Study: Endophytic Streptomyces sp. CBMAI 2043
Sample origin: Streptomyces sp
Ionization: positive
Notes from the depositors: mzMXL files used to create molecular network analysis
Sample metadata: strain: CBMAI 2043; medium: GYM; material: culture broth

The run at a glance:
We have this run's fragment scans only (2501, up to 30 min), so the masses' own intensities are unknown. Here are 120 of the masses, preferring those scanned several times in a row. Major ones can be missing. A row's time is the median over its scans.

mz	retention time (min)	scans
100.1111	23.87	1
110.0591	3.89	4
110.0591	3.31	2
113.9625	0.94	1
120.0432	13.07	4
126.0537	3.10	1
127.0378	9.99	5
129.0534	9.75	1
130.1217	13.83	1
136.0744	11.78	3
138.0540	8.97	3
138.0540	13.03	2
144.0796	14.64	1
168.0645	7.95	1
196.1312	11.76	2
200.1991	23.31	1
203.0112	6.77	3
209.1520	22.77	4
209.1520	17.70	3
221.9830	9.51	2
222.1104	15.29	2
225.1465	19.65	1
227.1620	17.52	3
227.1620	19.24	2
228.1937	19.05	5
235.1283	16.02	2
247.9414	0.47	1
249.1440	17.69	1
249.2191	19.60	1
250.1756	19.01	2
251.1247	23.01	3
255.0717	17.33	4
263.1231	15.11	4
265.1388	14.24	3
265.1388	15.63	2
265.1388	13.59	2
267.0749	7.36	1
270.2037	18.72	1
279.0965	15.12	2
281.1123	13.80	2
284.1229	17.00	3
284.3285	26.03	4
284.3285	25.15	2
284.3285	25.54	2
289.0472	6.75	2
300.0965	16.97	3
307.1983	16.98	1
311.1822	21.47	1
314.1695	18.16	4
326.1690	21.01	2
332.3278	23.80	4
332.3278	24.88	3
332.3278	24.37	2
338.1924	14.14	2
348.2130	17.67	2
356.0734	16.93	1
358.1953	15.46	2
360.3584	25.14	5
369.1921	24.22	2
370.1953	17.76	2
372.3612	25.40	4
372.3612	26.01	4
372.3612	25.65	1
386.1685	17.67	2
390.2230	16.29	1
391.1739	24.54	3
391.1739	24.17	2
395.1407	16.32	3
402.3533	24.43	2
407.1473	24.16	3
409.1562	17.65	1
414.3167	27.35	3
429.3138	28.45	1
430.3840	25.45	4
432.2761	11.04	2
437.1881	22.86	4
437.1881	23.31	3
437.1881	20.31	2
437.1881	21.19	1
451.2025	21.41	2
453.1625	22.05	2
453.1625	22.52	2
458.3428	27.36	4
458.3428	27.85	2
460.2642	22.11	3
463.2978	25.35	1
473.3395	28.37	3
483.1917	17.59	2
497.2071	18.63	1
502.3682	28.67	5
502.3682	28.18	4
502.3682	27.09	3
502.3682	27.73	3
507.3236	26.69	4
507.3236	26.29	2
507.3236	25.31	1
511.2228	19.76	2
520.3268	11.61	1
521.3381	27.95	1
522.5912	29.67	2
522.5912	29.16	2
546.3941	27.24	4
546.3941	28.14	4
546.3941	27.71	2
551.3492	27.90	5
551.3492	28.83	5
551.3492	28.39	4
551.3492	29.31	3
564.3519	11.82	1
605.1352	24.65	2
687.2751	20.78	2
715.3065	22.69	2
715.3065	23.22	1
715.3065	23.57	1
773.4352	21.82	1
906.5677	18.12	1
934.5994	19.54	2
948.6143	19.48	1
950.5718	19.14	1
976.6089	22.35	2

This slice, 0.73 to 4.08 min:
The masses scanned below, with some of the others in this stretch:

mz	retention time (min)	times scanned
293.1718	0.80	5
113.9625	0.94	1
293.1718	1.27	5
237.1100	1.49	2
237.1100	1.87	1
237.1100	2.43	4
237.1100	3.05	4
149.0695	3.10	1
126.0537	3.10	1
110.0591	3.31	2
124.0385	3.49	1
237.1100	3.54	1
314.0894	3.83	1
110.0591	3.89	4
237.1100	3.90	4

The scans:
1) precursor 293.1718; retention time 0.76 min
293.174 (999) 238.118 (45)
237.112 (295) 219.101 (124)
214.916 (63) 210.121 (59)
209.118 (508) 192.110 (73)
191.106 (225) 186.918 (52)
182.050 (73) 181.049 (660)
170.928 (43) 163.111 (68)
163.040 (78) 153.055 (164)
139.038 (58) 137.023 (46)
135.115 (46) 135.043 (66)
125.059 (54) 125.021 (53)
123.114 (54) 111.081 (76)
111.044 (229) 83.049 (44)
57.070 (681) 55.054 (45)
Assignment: C17H25O4+ fits the precursor's mass; [M+H]+ of C17H24O4. Structure not assigned.
Peaks:
  m/z 293.174 C17H25O4+ (precursor)
  m/z 237.112 C13H17O4+ loss of C4H8
  m/z 219.101 C13H15O3+ loss of C4H10O
  m/z 209.118 C12H17O3+ loss of C5H8O
  m/z 191.106 C12H15O2+
  m/z 181.049 C9H9O4+
  m/z 163.111 C11H15O+
  m/z 153.055 C8H9O3+
  m/z 139.038 C7H7O3+
  m/z 137.023 C7H5O3+
  m/z 135.043 C8H7O2+
  m/z 125.059 C7H9O2+
  m/z 111.081 C7H11O+
  m/z 111.044 C6H7O2+
  m/z 83.049 C5H7O+
  m/z 57.070 C4H9+
  m/z 55.054 C4H7+

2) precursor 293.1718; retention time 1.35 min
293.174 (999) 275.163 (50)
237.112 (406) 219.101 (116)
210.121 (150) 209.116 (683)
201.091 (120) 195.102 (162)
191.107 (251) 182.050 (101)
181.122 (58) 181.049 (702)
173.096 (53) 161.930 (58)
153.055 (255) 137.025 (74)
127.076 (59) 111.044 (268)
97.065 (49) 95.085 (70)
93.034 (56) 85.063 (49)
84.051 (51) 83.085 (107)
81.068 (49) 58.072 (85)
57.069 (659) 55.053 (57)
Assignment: Formula only (level 4): C17H24O4, [M+H]+.
Peaks:
  m/z 293.174 C17H25O4+ (precursor)
  m/z 275.163 C17H23O3+ loss of H2O
  m/z 237.112 C13H17O4+ loss of C4H8
  m/z 219.101 C13H15O3+ loss of C4H10O
  m/z 209.116 C12H17O3+ loss of C5H8O
  m/z 195.102 C11H15O3+ loss of C6H10O
  m/z 191.107 C12H15O2+
  m/z 181.122 C11H17O2+
  m/z 181.049 C9H9O4+
  m/z 173.096 C12H13O+
  m/z 153.055 C8H9O3+
  m/z 127.076 C7H11O2+
  m/z 111.044 C6H7O2+
  m/z 97.065 C6H9O+
  m/z 95.085 C7H11+
  m/z 93.034 C6H5O+
  m/z 83.085 C6H11+
  m/z 57.069 C4H9+

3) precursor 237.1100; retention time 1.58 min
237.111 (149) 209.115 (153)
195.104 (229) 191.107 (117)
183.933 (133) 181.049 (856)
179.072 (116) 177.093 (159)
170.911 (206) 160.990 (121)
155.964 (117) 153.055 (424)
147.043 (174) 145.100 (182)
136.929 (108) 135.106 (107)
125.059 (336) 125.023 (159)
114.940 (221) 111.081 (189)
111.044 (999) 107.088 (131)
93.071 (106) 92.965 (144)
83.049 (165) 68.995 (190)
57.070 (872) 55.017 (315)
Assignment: Ion formula C13H17O4+; adduct and structure open.
Peaks:
  m/z 237.111 C13H17O4+ (precursor)
  m/z 191.107 C12H15O2+ loss of CH2O2
  m/z 181.049 C9H9O4+ loss of C4H8
  m/z 153.055 C8H9O3+ loss of C5H8O
  m/z 145.100 C11H13+ loss of C2H4O4
  m/z 125.059 C7H9O2+
  m/z 125.023 C6H5O3+
  m/z 111.081 C7H11O+
  m/z 111.044 C6H7O2+
  m/z 83.049 C5H7O+
  m/z 57.070 C4H9+
  m/z 55.017 C3H3O+

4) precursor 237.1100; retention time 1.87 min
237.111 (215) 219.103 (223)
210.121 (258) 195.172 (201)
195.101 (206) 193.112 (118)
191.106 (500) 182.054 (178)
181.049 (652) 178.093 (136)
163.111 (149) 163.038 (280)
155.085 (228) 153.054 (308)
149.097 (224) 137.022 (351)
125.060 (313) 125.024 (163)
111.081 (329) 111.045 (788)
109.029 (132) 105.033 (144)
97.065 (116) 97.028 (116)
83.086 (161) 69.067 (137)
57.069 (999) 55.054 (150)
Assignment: Ion formula C13H17O4+; adduct and structure open.
Peaks:
  m/z 237.111 C13H17O4+ (precursor)
  m/z 195.101 C11H15O3+ loss of C2H2O
  m/z 191.106 C12H15O2+ loss of CH2O2
  m/z 181.049 C9H9O4+ loss of C4H8
  m/z 163.111 C11H15O+ loss of C2H2O3
  m/z 163.038 C9H7O3+ loss of C4H10O
  m/z 155.085 C12H11+
  m/z 153.054 C8H9O3+ loss of C5H8O
  m/z 149.097 C10H13O+ loss of C3H4O3
  m/z 125.060 C7H9O2+
  m/z 125.024 C6H5O3+
  m/z 111.081 C7H11O+
  m/z 111.045 C6H7O2+
  m/z 109.029 C6H5O2+
  m/z 105.033 C7H5O+
  m/z 97.065 C6H9O+
  m/z 97.028 C5H5O2+
  m/z 83.086 C6H11+
  m/z 57.069 C4H9+
  m/z 55.054 C4H7+

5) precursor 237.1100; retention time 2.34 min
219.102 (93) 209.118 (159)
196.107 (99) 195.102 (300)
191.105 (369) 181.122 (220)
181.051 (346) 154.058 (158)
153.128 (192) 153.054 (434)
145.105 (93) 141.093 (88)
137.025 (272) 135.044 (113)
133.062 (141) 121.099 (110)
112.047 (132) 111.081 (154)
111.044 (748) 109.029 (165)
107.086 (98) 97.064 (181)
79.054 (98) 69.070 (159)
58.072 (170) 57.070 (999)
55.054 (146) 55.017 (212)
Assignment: Ion formula C13H17O4+; adduct and structure open.
Peaks:
  m/z 219.102 C13H15O3+ loss of H2O
  m/z 209.118 C12H17O3+ loss of CO
  m/z 195.102 C11H15O3+ loss of C2H2O
  m/z 181.122 C11H17O2+ loss of C2O2
  m/z 153.128 C10H17O+ loss of C3O3
  m/z 153.054 C8H9O3+ loss of C5H8O
  m/z 135.044 C8H7O2+
  m/z 111.081 C7H11O+
  m/z 111.044 C6H7O2+
  m/z 109.029 C6H5O2+
  m/z 107.086 C8H11+
  m/z 97.064 C6H9O+
  m/z 79.054 C6H7+
  m/z 69.070 C5H9+
  m/z 57.070 C4H9+
  m/z 55.054 C4H7+
  m/z 55.017 C3H3O+

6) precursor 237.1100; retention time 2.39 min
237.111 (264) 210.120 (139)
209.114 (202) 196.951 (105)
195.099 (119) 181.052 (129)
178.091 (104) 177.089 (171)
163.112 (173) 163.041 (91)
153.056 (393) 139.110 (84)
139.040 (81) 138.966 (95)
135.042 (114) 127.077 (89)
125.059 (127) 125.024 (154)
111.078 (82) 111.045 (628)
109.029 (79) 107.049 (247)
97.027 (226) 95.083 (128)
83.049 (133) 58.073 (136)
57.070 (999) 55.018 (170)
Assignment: Ion formula C13H17O4+; adduct and structure open.
Peaks:
  m/z 237.111 C13H17O4+ (precursor)
  m/z 163.112 C11H15O+ loss of C2H2O3
  m/z 139.040 C7H7O3+ loss of C6H10O
  m/z 125.059 C7H9O2+
  m/z 125.024 C6H5O3+
  m/z 111.045 C6H7O2+
  m/z 109.029 C6H5O2+
  m/z 107.049 C7H7O+
  m/z 97.027 C5H5O2+
  m/z 83.049 C5H7O+
  m/z 57.070 C4H9+
  m/z 55.018 C3H3O+

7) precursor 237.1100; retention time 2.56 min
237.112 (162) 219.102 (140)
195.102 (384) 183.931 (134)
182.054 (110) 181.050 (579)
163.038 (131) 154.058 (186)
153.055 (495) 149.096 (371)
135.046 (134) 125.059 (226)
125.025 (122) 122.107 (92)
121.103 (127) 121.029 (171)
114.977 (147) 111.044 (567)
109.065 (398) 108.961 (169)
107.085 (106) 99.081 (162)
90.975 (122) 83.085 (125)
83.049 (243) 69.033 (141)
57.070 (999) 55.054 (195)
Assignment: C13H17O4+; most likely C13H16O4 as [M+H]+. No structure assigned.
Peaks:
  m/z 237.112 C13H17O4+ (precursor)
  m/z 219.102 C13H15O3+ loss of H2O
  m/z 195.102 C11H15O3+ loss of C2H2O
  m/z 181.050 C9H9O4+ loss of C4H8
  m/z 163.038 C9H7O3+ loss of C4H10O
  m/z 153.055 C8H9O3+ loss of C5H8O
  m/z 149.096 C10H13O+ loss of C3H4O3
  m/z 125.059 C7H9O2+
  m/z 121.029 C7H5O2+
  m/z 111.044 C6H7O2+
  m/z 109.065 C7H9O+
  m/z 107.085 C8H11+
  m/z 99.081 C6H11O+
  m/z 83.085 C6H11+
  m/z 83.049 C5H7O+
  m/z 69.033 C4H5O+
  m/z 57.070 C4H9+
  m/z 55.054 C4H7+

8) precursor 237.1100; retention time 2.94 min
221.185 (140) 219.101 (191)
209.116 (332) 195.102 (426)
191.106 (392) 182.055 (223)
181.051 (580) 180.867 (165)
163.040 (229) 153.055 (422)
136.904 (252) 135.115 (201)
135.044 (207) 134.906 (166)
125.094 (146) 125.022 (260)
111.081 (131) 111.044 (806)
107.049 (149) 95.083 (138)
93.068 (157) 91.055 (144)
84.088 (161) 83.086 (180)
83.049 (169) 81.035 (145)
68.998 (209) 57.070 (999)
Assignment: Ion formula C13H17O4+; adduct and structure open.
Peaks:
  m/z 219.101 C13H15O3+ loss of H2O
  m/z 195.102 C11H15O3+ loss of C2H2O
  m/z 191.106 C12H15O2+ loss of CH2O2
  m/z 153.055 C8H9O3+ loss of C5H8O
  m/z 135.044 C8H7O2+
  m/z 111.081 C7H11O+
  m/z 111.044 C6H7O2+
  m/z 107.049 C7H7O+
  m/z 91.055 C7H7+
  m/z 83.086 C6H11+
  m/z 83.049 C5H7O+
  m/z 68.998 C3HO2+
  m/z 57.070 C4H9+
Ranked candidates for C13H16O4 [M+H]+:
  DIHYDRO-beta-TUBAIC ACID, COc1c(C(=O)O)ccc2c1CCC(C)(C)O2 6%
  COc1cc2c(cc1OC)C(=O)CC(C)(C)O2 4%
  not listed 90%

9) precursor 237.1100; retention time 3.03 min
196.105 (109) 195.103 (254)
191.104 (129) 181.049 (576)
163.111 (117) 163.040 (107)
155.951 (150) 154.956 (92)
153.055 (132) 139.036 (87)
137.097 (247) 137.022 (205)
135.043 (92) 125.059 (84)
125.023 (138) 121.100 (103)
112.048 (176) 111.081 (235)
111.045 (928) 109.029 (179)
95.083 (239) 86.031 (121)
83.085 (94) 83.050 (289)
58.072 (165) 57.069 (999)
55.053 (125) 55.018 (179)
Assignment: Ion formula C13H17O4+; adduct and structure open.
Peaks:
  m/z 181.049 C9H9O4+ loss of C4H8
  m/z 163.111 C11H15O+ loss of C2H2O3
  m/z 153.055 C8H9O3+ loss of C5H8O
  m/z 135.043 C8H7O2+
  m/z 125.059 C7H9O2+
  m/z 125.023 C6H5O3+
  m/z 121.100 C9H13+
  m/z 111.081 C7H11O+
  m/z 111.045 C6H7O2+
  m/z 109.029 C6H5O2+
  m/z 83.085 C6H11+
  m/z 83.050 C5H7O+
  m/z 57.069 C4H9+
  m/z 55.053 C4H7+
  m/z 55.018 C3H3O+
Ranked candidates for C13H16O4 [M+H]+:
  COc1cc2c(cc1OC)C(=O)CC(C)(C)O2 20%
  butyl 4-acetyloxybenzoate, CCCCOC(=O)c1ccc(OC(C)=O)cc1 6%
  4-O-butyl 1-O-methyl benzene-1,4-dicarboxylate, CCCCOC(=O)c1ccc(C(=O)OC)cc1 3%
  not listed 71%

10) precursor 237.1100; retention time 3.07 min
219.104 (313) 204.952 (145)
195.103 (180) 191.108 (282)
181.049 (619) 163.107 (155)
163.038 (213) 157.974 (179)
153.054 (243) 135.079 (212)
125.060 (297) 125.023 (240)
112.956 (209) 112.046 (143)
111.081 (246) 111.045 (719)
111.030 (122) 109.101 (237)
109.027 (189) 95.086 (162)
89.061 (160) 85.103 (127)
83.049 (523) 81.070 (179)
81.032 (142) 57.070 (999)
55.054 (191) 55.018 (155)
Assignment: Ion formula C13H17O4+; adduct and structure open.
Peaks:
  m/z 181.049 C9H9O4+ loss of C4H8
  m/z 163.038 C9H7O3+ loss of C4H10O
  m/z 153.054 C8H9O3+ loss of C5H8O
  m/z 135.079 C9H11O+
  m/z 125.060 C7H9O2+
  m/z 125.023 C6H5O3+
  m/z 111.081 C7H11O+
  m/z 109.101 C8H13+
  m/z 95.086 C7H11+
  m/z 89.061 C4H9O2+
  m/z 83.049 C5H7O+
  m/z 81.070 C6H9+
  m/z 57.070 C4H9+
  m/z 55.054 C4H7+
  m/z 55.018 C3H3O+
Ranked candidates for C13H16O4 [M+H]+:
  COc1cc2c(cc1OC)C(=O)CC(C)(C)O2 19%
  COc1cc(OC)c2c(c1)OC(C)(C)CC2=O 10%
  not listed 71%

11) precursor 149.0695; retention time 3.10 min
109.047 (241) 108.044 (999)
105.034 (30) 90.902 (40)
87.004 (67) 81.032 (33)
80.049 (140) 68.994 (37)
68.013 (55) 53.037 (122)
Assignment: Ion formula C8H9N2O+; adduct and structure open.
Peaks:
  m/z 108.044 C6H6NO+ loss of C2H3N
  m/z 80.049 C5H6N+ loss of C3H3NO
  m/z 68.013 C3H2NO+ loss of C5H7N

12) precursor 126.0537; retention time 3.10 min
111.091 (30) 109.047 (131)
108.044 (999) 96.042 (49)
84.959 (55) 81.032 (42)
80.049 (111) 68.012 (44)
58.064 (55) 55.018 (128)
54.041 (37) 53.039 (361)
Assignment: C6H8NO2+; most likely C6H7NO2 as [M+H]+. No structure assigned.
Peaks:
  m/z 108.044 C6H6NO+ loss of H2O
  m/z 80.049 C5H6N+ loss of CH2O2
  m/z 55.018 C3H3O+ loss of C3H5NO
  m/z 53.039 C4H5+ loss of C2H3NO2

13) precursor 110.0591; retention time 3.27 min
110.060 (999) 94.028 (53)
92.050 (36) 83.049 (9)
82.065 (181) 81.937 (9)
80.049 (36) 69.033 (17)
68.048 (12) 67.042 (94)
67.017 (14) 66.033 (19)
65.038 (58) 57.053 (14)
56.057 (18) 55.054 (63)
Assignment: C6H8NO+; most likely C6H7NO as [M+H]+. No structure assigned.
Peaks:
  m/z 110.060 C6H8NO+ (precursor)
  m/z 94.028 C5H4NO+ loss of CH4
  m/z 92.050 C6H6N+ loss of H2O
  m/z 83.049 C5H7O+ loss of HCN
  m/z 82.065 C5H8N+ loss of CO
  m/z 80.049 C5H6N+ loss of CH2O
  m/z 69.033 C4H5O+ loss of C2H3N
  m/z 67.017 C4H3O+ loss of C2H5N
  m/z 66.033 C4H4N+ loss of C2H4O
  m/z 65.038 C5H5+ loss of CH3NO
  m/z 55.054 C4H7+ loss of C2HNO
Ranked candidates for C6H7NO [M+H]+:
  3-Hydroxy-2-methylpyridine, Cc1ncccc1O 28%
  6-Methyl-3-hydroxypyridine, Cc1ccc(O)cn1 4%
  not listed 68%

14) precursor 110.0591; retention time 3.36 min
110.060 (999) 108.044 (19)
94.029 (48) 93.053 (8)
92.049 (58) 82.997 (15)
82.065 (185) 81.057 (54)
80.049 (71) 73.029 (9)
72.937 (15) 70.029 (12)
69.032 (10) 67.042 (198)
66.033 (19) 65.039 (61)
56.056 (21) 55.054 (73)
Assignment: C6H8NO+; most likely C6H7NO as [M+H]+. No structure assigned.
Peaks:
  m/z 110.060 C6H8NO+ (precursor)
  m/z 94.029 C5H4NO+ loss of CH4
  m/z 92.049 C6H6N+ loss of H2O
  m/z 82.065 C5H8N+ loss of CO
  m/z 80.049 C5H6N+ loss of CH2O
  m/z 70.029 C3H4NO+ loss of C3H4
  m/z 66.033 C4H4N+ loss of C2H4O
  m/z 65.039 C5H5+ loss of CH3NO
  m/z 55.054 C4H7+ loss of C2HNO
Ranked candidates for C6H7NO [M+H]+:
  3-Hydroxy-2-methylpyridine, Cc1ncccc1O 28%
  6-Methyl-3-hydroxypyridine, Cc1ccc(O)cn1 4%
  not listed 68%

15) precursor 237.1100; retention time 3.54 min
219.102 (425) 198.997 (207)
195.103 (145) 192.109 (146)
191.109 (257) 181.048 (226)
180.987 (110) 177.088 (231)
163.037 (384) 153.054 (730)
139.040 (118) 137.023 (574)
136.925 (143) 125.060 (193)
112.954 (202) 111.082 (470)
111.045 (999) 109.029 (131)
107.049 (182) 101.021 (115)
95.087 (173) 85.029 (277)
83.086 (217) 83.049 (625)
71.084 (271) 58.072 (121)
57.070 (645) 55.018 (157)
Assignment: Ion formula C13H17O4+; adduct and structure open.
Peaks:
  m/z 219.102 C13H15O3+ loss of H2O
  m/z 153.054 C8H9O3+ loss of C5H8O
  m/z 137.023 C7H5O3+
  m/z 125.060 C7H9O2+
  m/z 111.045 C6H7O2+
  m/z 109.029 C6H5O2+
  m/z 107.049 C7H7O+
  m/z 85.029 C4H5O2+
  m/z 83.086 C6H11+
  m/z 83.049 C5H7O+
  m/z 57.070 C4H9+
  m/z 55.018 C3H3O+
Ranked candidates for C13H16O4 [M+H]+:
  COc1cc2c(cc1OC)C(=O)CC(C)(C)O2 29%
  CC1(C)CC(=O)C2=C(C1)OC1(C)OC(=O)CC21 4%
  not listed 67%

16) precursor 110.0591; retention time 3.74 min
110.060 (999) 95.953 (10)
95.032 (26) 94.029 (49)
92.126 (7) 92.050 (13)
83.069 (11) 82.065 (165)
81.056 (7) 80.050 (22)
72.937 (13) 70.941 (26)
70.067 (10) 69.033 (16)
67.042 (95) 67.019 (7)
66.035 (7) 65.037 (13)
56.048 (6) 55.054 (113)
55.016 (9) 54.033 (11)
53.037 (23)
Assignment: C6H8NO+; most likely C6H7NO as [M+H]+. No structure assigned. Likely class: Pyridines and derivatives.
Peaks:
  m/z 110.060 C6H8NO+ (precursor)
  m/z 94.029 C5H4NO+ loss of CH4
  m/z 92.050 C6H6N+ loss of H2O
  m/z 82.065 C5H8N+ loss of CO
  m/z 80.050 C5H6N+ loss of CH2O
  m/z 69.033 C4H5O+ loss of C2H3N
  m/z 55.054 C4H7+ loss of C2HNO
  m/z 54.033 C3H4N+ loss of C3H4O
Ranked candidates for C6H7NO [M+H]+:
  3-Hydroxy-2-methylpyridine, Cc1ncccc1O 28%
  6-Methyl-3-hydroxypyridine, Cc1ccc(O)cn1 4%
  not listed 68%

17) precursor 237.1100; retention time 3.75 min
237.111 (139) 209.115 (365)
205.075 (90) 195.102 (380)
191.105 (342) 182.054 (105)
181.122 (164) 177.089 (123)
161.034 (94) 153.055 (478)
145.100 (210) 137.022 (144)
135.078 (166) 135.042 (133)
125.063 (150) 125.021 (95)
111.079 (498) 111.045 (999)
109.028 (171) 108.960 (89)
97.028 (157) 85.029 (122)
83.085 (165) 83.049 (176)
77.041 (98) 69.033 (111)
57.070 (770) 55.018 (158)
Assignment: Ion formula C13H17O4+; adduct and structure open.
Peaks:
  m/z 237.111 C13H17O4+ (precursor)
  m/z 195.102 C11H15O3+ loss of C2H2O
  m/z 181.122 C11H17O2+ loss of C2O2
  m/z 153.055 C8H9O3+ loss of C5H8O
  m/z 145.100 C11H13+ loss of C2H4O4
  m/z 111.079 C7H11O+
  m/z 111.045 C6H7O2+
  m/z 109.028 C6H5O2+
  m/z 97.028 C5H5O2+
  m/z 85.029 C4H5O2+
  m/z 83.085 C6H11+
  m/z 83.049 C5H7O+
  m/z 69.033 C4H5O+
  m/z 57.070 C4H9+
  m/z 55.018 C3H3O+
Ranked candidates for C13H16O4 [M+H]+:
  CC(=O)OC1=C(CC2CCCC2=O)C(=O)CC1 15%
  not listed 85%

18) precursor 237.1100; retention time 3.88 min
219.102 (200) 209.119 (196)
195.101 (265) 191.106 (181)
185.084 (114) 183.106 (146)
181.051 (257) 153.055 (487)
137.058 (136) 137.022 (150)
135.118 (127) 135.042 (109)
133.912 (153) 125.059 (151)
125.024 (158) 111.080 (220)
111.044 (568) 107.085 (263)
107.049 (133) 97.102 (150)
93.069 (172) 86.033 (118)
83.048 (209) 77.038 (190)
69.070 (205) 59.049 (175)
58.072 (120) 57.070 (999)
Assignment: C13H17O4+; most likely C13H16O4 as [M+H]+. No structure assigned.
Peaks:
  m/z 219.102 C13H15O3+ loss of H2O
  m/z 195.101 C11H15O3+ loss of C2H2O
  m/z 191.106 C12H15O2+ loss of CH2O2
  m/z 153.055 C8H9O3+ loss of C5H8O
  m/z 125.059 C7H9O2+
  m/z 125.024 C6H5O3+
  m/z 111.080 C7H11O+
  m/z 111.044 C6H7O2+
  m/z 107.085 C8H11+
  m/z 107.049 C7H7O+
  m/z 97.102 C7H13+
  m/z 93.069 C7H9+
  m/z 83.048 C5H7O+
  m/z 77.038 C6H5+
  m/z 69.070 C5H9+
  m/z 59.049 C3H7O+
  m/z 57.070 C4H9+

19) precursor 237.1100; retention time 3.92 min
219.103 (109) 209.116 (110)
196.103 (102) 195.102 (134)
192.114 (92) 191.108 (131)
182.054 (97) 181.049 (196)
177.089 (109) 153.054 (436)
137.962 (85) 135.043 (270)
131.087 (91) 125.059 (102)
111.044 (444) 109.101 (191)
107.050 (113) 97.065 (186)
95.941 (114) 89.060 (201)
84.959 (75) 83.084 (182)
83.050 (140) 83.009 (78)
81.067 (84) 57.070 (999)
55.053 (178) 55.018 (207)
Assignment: Ion formula C13H17O4+; adduct and structure open.
Peaks:
  m/z 209.116 C12H17O3+ loss of CO
  m/z 195.102 C11H15O3+ loss of C2H2O
  m/z 181.049 C9H9O4+ loss of C4H8
  m/z 153.054 C8H9O3+ loss of C5H8O
  m/z 135.043 C8H7O2+
  m/z 125.059 C7H9O2+
  m/z 111.044 C6H7O2+
  m/z 109.101 C8H13+
  m/z 97.065 C6H9O+
  m/z 89.060 C4H9O2+
  m/z 83.050 C5H7O+
  m/z 57.070 C4H9+
  m/z 55.053 C4H7+
  m/z 55.018 C3H3O+

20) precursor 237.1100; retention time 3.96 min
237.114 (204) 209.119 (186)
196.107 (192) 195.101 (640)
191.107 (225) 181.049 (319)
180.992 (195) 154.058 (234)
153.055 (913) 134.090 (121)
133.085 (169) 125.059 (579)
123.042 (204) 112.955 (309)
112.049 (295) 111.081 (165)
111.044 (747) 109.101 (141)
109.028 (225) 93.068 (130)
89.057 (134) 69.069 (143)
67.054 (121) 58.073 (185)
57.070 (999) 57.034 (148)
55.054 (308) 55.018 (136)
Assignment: Ion formula C13H17O4+; adduct and structure open.
Peaks:
  m/z 237.114 C13H17O4+ (precursor)
  m/z 195.101 C11H15O3+ loss of C2H2O
  m/z 191.107 C12H15O2+ loss of CH2O2
  m/z 181.049 C9H9O4+ loss of C4H8
  m/z 153.055 C8H9O3+ loss of C5H8O
  m/z 133.085 C6H13O3+
  m/z 125.059 C7H9O2+
  m/z 111.081 C7H11O+
  m/z 111.044 C6H7O2+
  m/z 109.101 C8H13+
  m/z 109.028 C6H5O2+
  m/z 67.054 C5H7+
  m/z 57.070 C4H9+
  m/z 57.034 C3H5O+
  m/z 55.054 C4H7+
  m/z 55.018 C3H3O+
Ranked candidates for C13H16O4 [M+H]+:
  COc1cc2c(cc1OC)C(=O)CC(C)(C)O2 18%
  not listed 82%

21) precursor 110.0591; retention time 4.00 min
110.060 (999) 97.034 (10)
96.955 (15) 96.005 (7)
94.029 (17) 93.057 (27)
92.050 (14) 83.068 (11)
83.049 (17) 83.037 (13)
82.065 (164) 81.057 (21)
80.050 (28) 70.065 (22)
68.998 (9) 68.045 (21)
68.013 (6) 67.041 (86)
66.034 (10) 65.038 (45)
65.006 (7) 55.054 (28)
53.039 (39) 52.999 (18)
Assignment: C6H8NO+; most likely C6H7NO as [M+H]+. No structure assigned.
Peaks:
  m/z 110.060 C6H8NO+ (precursor)
  m/z 94.029 C5H4NO+ loss of CH4
  m/z 93.057 C6H7N+•
  m/z 92.050 C6H6N+ loss of H2O
  m/z 83.049 C5H7O+ loss of HCN
  m/z 82.065 C5H8N+ loss of CO
  m/z 80.050 C5H6N+ loss of CH2O
  m/z 66.034 C4H4N+ loss of C2H4O
  m/z 65.038 C5H5+ loss of CH3NO
  m/z 55.054 C4H7+ loss of C2HNO
  m/z 53.039 C4H5+ loss of C2H3NO
Ranked candidates for C6H7NO [M+H]+:
  3-Hydroxy-2-methylpyridine, Cc1ncccc1O 28%
  6-Methyl-3-hydroxypyridine, Cc1ccc(O)cn1 4%
  not listed 68%

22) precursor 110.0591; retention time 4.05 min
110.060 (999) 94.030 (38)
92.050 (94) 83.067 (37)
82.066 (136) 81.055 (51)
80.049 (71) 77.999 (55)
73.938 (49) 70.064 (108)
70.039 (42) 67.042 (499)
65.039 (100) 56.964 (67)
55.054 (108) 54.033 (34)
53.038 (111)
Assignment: C6H8NO+; most likely C6H7NO as [M+H]+. No structure assigned.
Peaks:
  m/z 110.060 C6H8NO+ (precursor)
  m/z 92.050 C6H6N+ loss of H2O
  m/z 82.066 C5H8N+ loss of CO
  m/z 80.049 C5H6N+ loss of CH2O
  m/z 65.039 C5H5+ loss of CH3NO
  m/z 55.054 C4H7+ loss of C2HNO
  m/z 54.033 C3H4N+ loss of C3H4O
  m/z 53.038 C4H5+ loss of C2H3NO
Ranked candidates for C6H7NO [M+H]+:
  6-Methyl-3-hydroxypyridine, Cc1ccc(O)cn1 28%
  3-Hydroxy-2-methylpyridine, Cc1ncccc1O 10%
  1-Methyl-2-pyridone, Cn1ccccc1=O 9%
  not listed 53%

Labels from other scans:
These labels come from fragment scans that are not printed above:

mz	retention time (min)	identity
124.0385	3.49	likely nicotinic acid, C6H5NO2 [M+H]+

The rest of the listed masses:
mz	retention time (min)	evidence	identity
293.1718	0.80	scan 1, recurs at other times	probably C17H24O4 [M+H]+ (perhaps background, or a peak's tail)
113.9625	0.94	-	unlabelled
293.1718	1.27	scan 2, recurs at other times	probably C17H24O4 [M+H]+ (perhaps background, or a peak's tail)
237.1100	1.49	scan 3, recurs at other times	C13H17O4+ (perhaps background, or a peak's tail)
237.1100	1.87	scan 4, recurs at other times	C13H17O4+ (perhaps background, or a peak's tail)
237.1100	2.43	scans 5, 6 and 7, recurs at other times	probably C13H16O4 [M+H]+ (perhaps background, or a peak's tail)
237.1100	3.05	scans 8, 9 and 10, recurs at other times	C13H17O4+ (perhaps background, or a peak's tail)
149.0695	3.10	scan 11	C8H9N2O+
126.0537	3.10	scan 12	probably C6H7NO2 [M+H]+
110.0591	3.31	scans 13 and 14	probably C6H7NO [M+H]+
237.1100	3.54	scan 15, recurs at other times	C13H17O4+ (perhaps background, or a peak's tail)
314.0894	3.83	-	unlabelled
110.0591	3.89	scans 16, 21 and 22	probably C6H7NO [M+H]+
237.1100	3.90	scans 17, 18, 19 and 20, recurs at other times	probably C13H16O4 [M+H]+ (perhaps background, or a peak's tail)